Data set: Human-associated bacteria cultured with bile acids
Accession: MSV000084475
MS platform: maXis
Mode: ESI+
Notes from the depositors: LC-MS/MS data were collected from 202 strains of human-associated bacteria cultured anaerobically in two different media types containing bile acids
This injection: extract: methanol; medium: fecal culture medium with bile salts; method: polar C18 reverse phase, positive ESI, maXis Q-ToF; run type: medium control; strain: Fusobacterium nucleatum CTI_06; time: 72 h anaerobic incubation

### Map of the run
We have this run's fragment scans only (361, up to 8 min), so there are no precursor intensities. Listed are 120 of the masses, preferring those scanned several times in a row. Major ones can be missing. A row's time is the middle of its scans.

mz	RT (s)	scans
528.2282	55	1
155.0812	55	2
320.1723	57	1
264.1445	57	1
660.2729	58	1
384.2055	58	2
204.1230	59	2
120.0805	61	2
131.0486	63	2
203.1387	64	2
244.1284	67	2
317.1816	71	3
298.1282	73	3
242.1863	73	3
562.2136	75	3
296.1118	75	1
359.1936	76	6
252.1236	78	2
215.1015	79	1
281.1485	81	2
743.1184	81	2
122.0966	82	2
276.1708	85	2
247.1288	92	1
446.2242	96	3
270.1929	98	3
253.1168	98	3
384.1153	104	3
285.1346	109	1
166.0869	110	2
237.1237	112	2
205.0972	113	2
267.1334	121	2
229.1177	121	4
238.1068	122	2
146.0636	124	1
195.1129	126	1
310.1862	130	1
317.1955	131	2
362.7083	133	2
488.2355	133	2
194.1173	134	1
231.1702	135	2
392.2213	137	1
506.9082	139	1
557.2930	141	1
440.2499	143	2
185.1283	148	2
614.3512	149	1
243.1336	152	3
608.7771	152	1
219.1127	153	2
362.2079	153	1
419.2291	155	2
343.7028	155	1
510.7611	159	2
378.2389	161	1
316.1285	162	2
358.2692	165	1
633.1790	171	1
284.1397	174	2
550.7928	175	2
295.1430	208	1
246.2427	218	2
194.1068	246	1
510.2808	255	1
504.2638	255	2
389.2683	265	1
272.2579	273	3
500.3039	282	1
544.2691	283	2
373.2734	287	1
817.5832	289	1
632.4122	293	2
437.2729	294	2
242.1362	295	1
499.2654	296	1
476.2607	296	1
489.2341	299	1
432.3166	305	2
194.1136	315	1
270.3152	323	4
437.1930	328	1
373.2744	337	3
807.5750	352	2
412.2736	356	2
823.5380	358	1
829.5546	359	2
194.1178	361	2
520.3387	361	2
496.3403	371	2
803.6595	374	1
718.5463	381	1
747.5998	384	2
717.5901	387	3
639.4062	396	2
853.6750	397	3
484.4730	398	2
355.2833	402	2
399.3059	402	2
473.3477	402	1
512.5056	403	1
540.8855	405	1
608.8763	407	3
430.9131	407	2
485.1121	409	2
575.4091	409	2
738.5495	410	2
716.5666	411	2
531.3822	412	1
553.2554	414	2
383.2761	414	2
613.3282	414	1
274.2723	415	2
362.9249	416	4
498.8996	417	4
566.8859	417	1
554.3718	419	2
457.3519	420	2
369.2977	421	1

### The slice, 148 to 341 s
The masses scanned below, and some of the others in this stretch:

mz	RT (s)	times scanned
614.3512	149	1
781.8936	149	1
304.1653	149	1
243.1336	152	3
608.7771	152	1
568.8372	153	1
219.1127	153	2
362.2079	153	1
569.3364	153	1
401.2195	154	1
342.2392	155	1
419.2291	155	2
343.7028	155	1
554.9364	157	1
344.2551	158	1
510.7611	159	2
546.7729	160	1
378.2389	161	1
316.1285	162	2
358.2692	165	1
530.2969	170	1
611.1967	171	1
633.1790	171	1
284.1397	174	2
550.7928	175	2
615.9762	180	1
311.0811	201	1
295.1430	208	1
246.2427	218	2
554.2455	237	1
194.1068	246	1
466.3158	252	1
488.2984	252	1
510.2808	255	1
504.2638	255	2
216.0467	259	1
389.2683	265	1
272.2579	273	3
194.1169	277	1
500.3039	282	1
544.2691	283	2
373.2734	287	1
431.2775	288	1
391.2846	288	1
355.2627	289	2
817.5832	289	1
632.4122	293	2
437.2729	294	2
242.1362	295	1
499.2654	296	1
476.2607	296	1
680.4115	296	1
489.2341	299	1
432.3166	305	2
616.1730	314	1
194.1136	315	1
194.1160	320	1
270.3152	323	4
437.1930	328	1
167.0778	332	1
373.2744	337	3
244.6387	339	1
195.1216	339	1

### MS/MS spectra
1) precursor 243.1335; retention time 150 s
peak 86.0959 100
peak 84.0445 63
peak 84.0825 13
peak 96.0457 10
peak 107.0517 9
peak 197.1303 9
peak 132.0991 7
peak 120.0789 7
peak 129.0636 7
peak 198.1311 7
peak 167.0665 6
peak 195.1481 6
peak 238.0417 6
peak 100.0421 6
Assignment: Likely formula C11H18N2O4 ([M+H]+, ion C11H19N2O4+). Confidence 0.70. Likely class: Carboxylic acids and derivatives. A better scan would help confirm this.
Peak formulas, by exact mass: 84.0445 C4H6NO+; 86.0959 C5H12N+
Structure candidates for C11H18N2O4 [M+H]+, most likely first: 0.13 Pyroglutamylleucine, CC(C)CC(NC(=O)C1CCC(=O)N1)C(=O)O; 0.87 none of these

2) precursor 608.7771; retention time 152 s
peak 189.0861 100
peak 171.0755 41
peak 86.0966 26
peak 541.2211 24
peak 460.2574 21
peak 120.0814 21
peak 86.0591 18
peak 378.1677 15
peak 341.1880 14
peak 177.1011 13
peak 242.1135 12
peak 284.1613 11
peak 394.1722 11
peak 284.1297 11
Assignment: By mass alone: 120.0814 C8H10N+, 86.0966 C5H12N+, 86.0591 C4H8NO+. Often a marker: 120.0814 (phenylalanine immonium), 86.0966 (leucine or isoleucine immonium); isomers are possible.

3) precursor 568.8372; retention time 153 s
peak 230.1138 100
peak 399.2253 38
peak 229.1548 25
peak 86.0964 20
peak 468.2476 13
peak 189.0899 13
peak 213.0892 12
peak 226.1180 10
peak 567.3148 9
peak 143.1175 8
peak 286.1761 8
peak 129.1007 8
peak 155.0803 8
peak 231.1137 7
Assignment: By mass alone: 86.0964 C5H12N+. Often a marker: 86.0964 (leucine or isoleucine immonium); isomers are possible.

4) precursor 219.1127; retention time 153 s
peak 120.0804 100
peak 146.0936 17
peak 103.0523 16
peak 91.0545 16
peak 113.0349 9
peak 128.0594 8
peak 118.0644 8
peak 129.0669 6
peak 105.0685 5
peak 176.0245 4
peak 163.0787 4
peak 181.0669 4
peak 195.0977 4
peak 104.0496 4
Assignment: Likely formula C12H14N2O2 ([M+H]+, ion C12H15N2O2+). Confidence 0.92. Likely class: Carboxylic acids and derivatives. A better scan would help confirm this.
Peak formulas, by exact mass: 91.0545 C7H7+; 113.0349 C4H5N2O2+; 118.0644 C8H8N+; 120.0804 C8H10N+ (C4H5NO2 lost)
Structure candidates for C12H14N2O2 [M+H]+, most likely first: 0.47 Cyclo(L-Phe-Ala), CC1NC(=O)C(Cc2ccccc2)NC1=O; 0.53 none of these

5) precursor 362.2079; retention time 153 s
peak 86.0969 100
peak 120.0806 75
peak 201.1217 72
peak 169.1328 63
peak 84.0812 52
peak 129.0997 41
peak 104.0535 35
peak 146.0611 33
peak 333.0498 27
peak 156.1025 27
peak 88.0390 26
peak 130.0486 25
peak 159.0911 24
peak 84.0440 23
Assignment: Tentative composition C19H28N3O4+. Confidence 0.64.
Peak formulas, by exact mass: 84.0440 C4H6NO+; 84.0812 C5H10N+; 86.0969 C5H12N+; 88.0390 C3H6NO2+; 120.0806 C8H10N+; 156.1025 C8H14NO2+; 159.0911 C10H11N2+; 169.1328 C9H17N2O+

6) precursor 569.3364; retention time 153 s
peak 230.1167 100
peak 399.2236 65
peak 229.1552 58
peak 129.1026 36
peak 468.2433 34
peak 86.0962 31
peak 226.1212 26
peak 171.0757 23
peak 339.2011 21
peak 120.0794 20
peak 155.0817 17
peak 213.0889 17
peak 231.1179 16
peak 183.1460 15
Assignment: By mass alone: 171.0757 C7H11N2O3+, 129.1026 C6H13N2O+, 86.0962 C5H12N+. Often a marker: 86.0962 (leucine or isoleucine immonium); isomers are possible.

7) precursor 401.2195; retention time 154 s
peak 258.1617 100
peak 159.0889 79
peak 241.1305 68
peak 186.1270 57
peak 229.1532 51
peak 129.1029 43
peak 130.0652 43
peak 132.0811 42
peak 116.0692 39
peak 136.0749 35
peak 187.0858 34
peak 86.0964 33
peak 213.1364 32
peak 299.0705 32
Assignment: Tentatively CC(C)C(NC(=O)C(N)Cc1c[nH]c2ccccc12)C(=O)N1CCCC1C(=O)O or a related isomer (C21H28N4O4, [M+H]+). Confidence 0.51. Likely class: Carboxylic acids and derivatives. A better scan would help confirm this.
Peak formulas, by exact mass: 86.0964 C5H12N+; 129.1029 C6H13N2O+; 130.0652 C9H8N+; 132.0811 C9H10N+; 136.0749 C8H10NO+; 186.1270 C13H16N+; 187.0858 C11H11N2O+; 241.1305 C10H17N4O3+; 258.1617 C17H22O2+•
Structure candidates for C21H28N4O4 [M+H]+, most likely first: 0.31 CC(C)C(NC(=O)C(N)Cc1c[nH]c2ccccc12)C(=O)N1CCCC1C(=O)O; 0.69 none of these

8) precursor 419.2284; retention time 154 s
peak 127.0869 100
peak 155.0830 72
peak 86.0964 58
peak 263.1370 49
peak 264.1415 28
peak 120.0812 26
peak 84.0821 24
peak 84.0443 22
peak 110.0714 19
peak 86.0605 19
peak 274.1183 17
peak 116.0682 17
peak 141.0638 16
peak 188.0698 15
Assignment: Likely formula C21H30N4O5 ([M+H]+, ion C21H31N4O5+). A better scan would help confirm this. Confidence 0.90.
Peak formulas, by exact mass: 84.0443 C4H6NO+; 86.0605 C4H8NO+; 86.0964 C5H12N+; 110.0714 C5H8N3+; 120.0812 C8H10N+; 127.0869 C6H11N2O+; 188.0698 C11H10NO2+; 274.1183 C14H16N3O3+
Structure candidates for C21H30N4O5 [M+H]+, most likely first: 0.16 CC(C)C(N)C(=O)NCC(=O)N1CCCC1C(=O)NC(Cc1ccccc1)C(=O)O (in silico); 0.84 none of these

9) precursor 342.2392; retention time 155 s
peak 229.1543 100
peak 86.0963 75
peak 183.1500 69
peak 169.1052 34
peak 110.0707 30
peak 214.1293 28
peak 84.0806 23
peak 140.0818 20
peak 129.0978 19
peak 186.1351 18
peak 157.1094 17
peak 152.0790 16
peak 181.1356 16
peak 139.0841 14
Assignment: Likely formula C17H31N3O4 ([M+H]+, ion C17H32N3O4+). Confidence 0.81.
Peak formulas, by exact mass: 84.0806 C5H10N+; 86.0963 C5H12N+; 110.0707 C5H8N3+; 140.0818 C6H10N3O+; 183.1500 C10H19N2O+; 229.1543 C11H21N2O3+
Structure candidates for C17H31N3O4 [M+H]+, most likely first: 0.28 diprotin A, CCC(C)C(N)C(=O)N1CCCC1C(=O)NC(C(=O)O)C(C)CC; 0.12 Leu-Pro-Ile, CCC(C)C(NC(=O)C1CCCN1C(=O)C(N)CC(C)C)C(=O)O; 0.10 Ile-Pro-Leu, CCC(C)C(N)C(=O)N1CCCC1C(=O)NC(CC(C)C)C(=O)O; 0.50 none of these

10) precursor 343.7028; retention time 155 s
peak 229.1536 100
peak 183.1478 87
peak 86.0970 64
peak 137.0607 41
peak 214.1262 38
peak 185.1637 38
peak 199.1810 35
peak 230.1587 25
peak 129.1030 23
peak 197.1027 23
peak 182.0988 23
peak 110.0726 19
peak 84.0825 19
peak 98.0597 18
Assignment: By mass alone: 129.1030 C6H13N2O+, 86.0970 C5H12N+. Often a marker: 86.0970 (leucine or isoleucine immonium); isomers are possible.

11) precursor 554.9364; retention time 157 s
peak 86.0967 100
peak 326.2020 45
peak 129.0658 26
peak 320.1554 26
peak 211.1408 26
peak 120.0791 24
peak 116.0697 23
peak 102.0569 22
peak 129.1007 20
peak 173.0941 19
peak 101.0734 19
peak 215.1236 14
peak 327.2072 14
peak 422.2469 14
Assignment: By mass alone: 129.0658 C5H9N2O2+, 116.0697 C5H10NO2+, 86.0967 C5H12N+. Often a marker: 86.0967 (leucine or isoleucine immonium); isomers are possible.

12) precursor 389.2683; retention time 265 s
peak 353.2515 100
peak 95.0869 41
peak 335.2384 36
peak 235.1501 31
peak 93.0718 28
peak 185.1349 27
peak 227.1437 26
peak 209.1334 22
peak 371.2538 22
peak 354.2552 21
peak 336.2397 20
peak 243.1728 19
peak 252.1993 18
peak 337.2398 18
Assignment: The ion is C24H37O4+.

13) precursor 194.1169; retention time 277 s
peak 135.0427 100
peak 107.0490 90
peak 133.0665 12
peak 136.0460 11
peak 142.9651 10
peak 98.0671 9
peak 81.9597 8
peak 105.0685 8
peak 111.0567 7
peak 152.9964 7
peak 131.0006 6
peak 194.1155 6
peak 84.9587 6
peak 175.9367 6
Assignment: The ion is C11H16NO2+. A better scan would help confirm this.

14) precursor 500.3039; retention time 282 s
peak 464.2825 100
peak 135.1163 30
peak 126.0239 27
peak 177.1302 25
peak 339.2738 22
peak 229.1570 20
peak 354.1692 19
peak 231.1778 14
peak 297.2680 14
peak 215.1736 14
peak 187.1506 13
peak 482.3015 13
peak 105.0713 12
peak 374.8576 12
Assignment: Tentatively Taurodeoxycholic acid, CC(CCC(=O)NCCS(=O)(=O)O)C1CCC2C3CCC4CC(O)CCC4(C)C3CC(O)C12C or a related isomer (C26H45NO6S, [M+H]+). Confidence 0.59. Likely class: Steroids and steroid derivatives.
Peak formulas, by exact mass: 135.1163 C10H15+; 177.1302 C9H21OS+; 187.1506 C11H23S+; 231.1778 C13H27OS+; 464.2825 C26H42NO4S+ (2 H2O lost)
Structure candidates for C26H45NO6S [M+H]+, most likely first: 0.15 Taurodeoxycholic acid, CC(CCC(=O)NCCS(=O)(=O)O)C1CCC2C3CCC4CC(O)CCC4(C)C3CC(O)C12C; 0.08 Taurochenodeoxycholic acid, CC(CCC(=O)NCCS(=O)(=O)O)C1CCC2C3C(O)CC4CC(O)CCC4(C)C3CCC12C; 0.06 CC(CCC(=O)NCCS(=O)(=O)O)C1CCC2C1C(C)CC1C2C(O)CC2CC(O)CCC21C; 0.71 none of these

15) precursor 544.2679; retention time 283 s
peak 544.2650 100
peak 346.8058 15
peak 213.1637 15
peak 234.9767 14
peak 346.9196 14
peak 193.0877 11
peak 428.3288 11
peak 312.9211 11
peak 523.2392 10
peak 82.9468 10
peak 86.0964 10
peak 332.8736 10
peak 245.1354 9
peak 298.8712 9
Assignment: Comes out with scan 14, and together they fit one molecule, C26H45NO6S, as [M+H]+ there and [M+2Na-H]+ here. Going by this scan only: Tentative composition C31H39NNaO6+. A better scan would help confirm this.

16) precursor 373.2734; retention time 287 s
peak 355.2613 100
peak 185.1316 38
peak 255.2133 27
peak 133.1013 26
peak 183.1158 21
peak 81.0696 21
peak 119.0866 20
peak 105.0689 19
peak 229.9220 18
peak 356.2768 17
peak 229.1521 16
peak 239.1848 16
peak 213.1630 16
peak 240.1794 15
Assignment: The ion is C24H37O3+.

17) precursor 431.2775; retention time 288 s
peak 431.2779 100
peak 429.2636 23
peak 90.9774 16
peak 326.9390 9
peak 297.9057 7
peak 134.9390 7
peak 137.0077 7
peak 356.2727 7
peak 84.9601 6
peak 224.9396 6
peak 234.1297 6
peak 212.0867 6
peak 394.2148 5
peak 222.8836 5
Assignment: The ion is C24H40NaO5+. A better scan would help confirm this.

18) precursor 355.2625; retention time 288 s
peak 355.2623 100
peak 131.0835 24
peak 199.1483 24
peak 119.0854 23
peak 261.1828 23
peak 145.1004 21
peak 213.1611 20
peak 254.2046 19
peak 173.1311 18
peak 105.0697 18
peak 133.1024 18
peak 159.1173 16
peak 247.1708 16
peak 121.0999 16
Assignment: The ion is C24H35O2+.

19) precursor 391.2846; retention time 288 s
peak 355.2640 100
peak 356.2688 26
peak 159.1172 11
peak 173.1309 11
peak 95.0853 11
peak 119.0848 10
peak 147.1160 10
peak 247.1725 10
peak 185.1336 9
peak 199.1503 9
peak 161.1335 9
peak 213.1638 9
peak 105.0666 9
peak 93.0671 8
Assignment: The ion is C24H39O4+. Confidence 0.98. Likely class: Steroids and steroid derivatives. A better scan would help confirm this.
Peak formulas, by exact mass: 95.0853 C7H11+; 119.0848 C9H11+; 147.1160 C11H15+; 159.1172 C12H15+; 213.1638 C16H21+; 355.2640 C24H35O2+ (2 H2O lost)
Structure candidates, most likely first: 0.06 7alpha-hydroxy-3-oxo-5beta-cholan-24-oate, CC(CCC(=O)O)C1CCC2C3C(O)CC4CC(=O)CCC4(C)C3CCC12C as [M+H]+; 0.05 cholic acid, CC(CCC(=O)O)C1CCC2C3C(O)CC4CC(O)CCC4(C)C3CC(O)C12C as [M+H-H2O]+; 0.05 12alpha-hydroxy-3-oxo-5beta-cholan-24-oate, CC(CCC(=O)O)C1CCC2C3CCC4CC(=O)CCC4(C)C3CC(O)C12C as [M+H]+; 0.84 none of these

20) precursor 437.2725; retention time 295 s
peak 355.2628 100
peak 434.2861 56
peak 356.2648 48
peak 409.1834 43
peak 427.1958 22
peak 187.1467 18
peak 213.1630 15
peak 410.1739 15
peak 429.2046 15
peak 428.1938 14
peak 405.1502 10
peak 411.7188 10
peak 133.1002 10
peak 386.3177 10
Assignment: Tentative composition C25H41O4S+. A better scan would help confirm this. Some main peaks are unassigned, so the spectrum may be mixed.

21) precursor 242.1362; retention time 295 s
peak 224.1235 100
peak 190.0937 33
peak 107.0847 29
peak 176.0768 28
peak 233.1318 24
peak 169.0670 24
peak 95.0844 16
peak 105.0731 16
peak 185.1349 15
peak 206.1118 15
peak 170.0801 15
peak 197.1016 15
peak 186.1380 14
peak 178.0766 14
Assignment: By mass alone: 107.0847 C8H11+.

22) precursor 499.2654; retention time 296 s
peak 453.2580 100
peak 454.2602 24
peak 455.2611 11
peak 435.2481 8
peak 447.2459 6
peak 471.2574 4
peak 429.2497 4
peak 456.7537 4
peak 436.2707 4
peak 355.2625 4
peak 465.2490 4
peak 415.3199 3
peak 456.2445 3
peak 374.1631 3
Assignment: Tentative composition C27H40NaO7+. A better scan would help confirm this.

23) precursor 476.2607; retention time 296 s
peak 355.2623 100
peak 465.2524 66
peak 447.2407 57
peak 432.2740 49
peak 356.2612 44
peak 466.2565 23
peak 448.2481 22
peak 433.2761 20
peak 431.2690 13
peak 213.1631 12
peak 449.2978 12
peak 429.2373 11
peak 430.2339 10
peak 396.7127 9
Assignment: Unknown.

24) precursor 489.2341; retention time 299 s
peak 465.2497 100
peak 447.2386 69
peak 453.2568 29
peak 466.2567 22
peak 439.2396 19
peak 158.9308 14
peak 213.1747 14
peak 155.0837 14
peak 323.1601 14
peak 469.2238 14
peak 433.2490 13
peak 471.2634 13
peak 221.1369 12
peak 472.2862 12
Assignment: Losses from the precursor: HCl to 453.2568.

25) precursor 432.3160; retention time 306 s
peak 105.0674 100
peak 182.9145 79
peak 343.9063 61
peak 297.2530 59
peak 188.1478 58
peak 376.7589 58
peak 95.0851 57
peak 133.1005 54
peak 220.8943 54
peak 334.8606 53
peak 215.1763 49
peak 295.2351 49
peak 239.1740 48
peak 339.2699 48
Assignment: By mass alone: 133.1005 C10H13+, 95.0851 C7H11+.

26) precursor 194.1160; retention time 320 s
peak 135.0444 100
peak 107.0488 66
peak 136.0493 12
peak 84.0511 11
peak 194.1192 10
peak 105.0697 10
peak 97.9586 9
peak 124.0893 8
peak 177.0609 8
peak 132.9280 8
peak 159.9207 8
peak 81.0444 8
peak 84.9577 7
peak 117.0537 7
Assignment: By mass alone: 105.0697 C8H9+.

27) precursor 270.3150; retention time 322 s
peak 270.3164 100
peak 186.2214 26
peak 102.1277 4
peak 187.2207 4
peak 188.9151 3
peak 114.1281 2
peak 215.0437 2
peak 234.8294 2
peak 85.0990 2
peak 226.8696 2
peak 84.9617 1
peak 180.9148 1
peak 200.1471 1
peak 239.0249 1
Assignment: The ion is C18H40N+. A better scan would help confirm this. Confidence 0.97.
Peak formulas, by exact mass: 102.1277 C6H16N+; 114.1281 C7H16N+; 186.2214 C12H28N+ (C6H12 lost); 270.3164 C18H40N+ (precursor)

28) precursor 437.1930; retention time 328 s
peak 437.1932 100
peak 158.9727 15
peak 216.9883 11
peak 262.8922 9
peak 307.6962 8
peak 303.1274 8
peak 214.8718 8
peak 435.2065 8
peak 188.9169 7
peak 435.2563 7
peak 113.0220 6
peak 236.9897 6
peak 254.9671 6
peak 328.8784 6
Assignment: Tentative composition C24H30NaO6+. A better scan would help confirm this.

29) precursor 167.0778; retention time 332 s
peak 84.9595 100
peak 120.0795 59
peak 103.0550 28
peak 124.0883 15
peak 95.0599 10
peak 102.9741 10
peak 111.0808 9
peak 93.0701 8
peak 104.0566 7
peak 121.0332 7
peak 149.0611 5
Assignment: By mass alone: 95.0599 C5H7N2+, 93.0701 C7H9+.

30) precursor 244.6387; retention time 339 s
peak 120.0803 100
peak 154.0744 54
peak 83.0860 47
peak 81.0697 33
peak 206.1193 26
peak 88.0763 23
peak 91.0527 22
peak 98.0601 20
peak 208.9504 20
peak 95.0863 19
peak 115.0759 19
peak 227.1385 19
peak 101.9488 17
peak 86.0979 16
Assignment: No annotation.

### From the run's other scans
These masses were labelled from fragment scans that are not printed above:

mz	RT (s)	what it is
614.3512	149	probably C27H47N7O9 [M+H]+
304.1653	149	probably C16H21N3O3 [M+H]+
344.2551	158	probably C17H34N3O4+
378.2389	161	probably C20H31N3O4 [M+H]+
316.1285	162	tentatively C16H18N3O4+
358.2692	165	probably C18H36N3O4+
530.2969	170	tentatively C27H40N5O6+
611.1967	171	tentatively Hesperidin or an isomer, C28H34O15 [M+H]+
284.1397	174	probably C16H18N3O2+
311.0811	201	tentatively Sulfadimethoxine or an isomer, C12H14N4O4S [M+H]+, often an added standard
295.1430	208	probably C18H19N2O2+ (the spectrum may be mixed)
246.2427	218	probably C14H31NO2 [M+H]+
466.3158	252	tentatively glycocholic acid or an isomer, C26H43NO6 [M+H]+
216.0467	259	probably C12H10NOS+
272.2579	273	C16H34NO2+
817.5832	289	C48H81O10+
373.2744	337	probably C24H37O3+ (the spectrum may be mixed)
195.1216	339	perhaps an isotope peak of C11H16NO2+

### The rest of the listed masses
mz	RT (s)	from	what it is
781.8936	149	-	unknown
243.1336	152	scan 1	probably C11H18N2O4 [M+H]+
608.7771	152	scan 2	unknown
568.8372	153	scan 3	unknown
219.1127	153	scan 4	probably C12H14N2O2 [M+H]+
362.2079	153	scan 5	tentatively C19H28N3O4+
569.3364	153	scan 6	unknown
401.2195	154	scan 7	tentatively CC(C)C(NC(=O)C(N)Cc1c[nH]c2ccccc12)C(=O)N1CCCC1C(=O)O or an isomer, C21H28N4O4 [M+H]+
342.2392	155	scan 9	probably C17H31N3O4 [M+H]+
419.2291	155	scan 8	probably C21H30N4O5 [M+H]+
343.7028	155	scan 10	unknown
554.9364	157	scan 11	unknown
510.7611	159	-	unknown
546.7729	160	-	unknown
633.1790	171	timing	probably [M+Na]+ of the molecule that gives 611.1967 (tentatively Hesperidin or an isomer)
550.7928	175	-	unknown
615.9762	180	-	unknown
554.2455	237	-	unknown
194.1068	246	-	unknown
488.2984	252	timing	probably [M+Na]+ of the molecule that gives 466.3158 (tentatively glycocholic acid or an isomer)
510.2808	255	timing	probably [M+2Na-H]+ of the molecule that gives 466.3158 (tentatively glycocholic acid or an isomer)
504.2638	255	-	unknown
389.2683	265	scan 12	probably C24H37O4+
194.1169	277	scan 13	probably C11H16NO2+
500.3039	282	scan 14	tentatively Taurodeoxycholic acid or an isomer, C26H45NO6S [M+H]+
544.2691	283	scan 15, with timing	tentatively C31H39NNaO6+, though it may just be [M+2Na-H]+ of the molecule that gives 500.3039 (tentatively Taurodeoxycholic acid or an isomer)
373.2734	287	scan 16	probably C24H37O3+
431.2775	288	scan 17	probably C24H40NaO5+
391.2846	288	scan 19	probably C24H39O4+
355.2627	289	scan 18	probably C24H35O2+
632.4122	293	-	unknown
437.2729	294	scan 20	tentatively C25H41O4S+ (the spectrum may be mixed)
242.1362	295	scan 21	unknown
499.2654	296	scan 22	tentatively C27H40NaO7+
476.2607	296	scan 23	unknown
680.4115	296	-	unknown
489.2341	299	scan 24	unknown
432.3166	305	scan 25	unknown
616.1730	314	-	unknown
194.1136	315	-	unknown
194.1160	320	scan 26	unknown
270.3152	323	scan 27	probably C18H40N+
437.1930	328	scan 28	tentatively C24H30NaO6+
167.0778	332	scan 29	unknown
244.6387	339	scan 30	unknown

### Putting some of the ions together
- At 171 s, 2 masses probably come from one molecule, tentatively Hesperidin or an isomer (C28H34O15): 611.1967 [M+H]+ and 633.1790 [M+Na]+.
- At 252 s, 3 masses probably come from one molecule, tentatively glycocholic acid or an isomer (C26H43NO6): 466.3158 [M+H]+, 488.2984 [M+Na]+ and 510.2808 [M+2Na-H]+.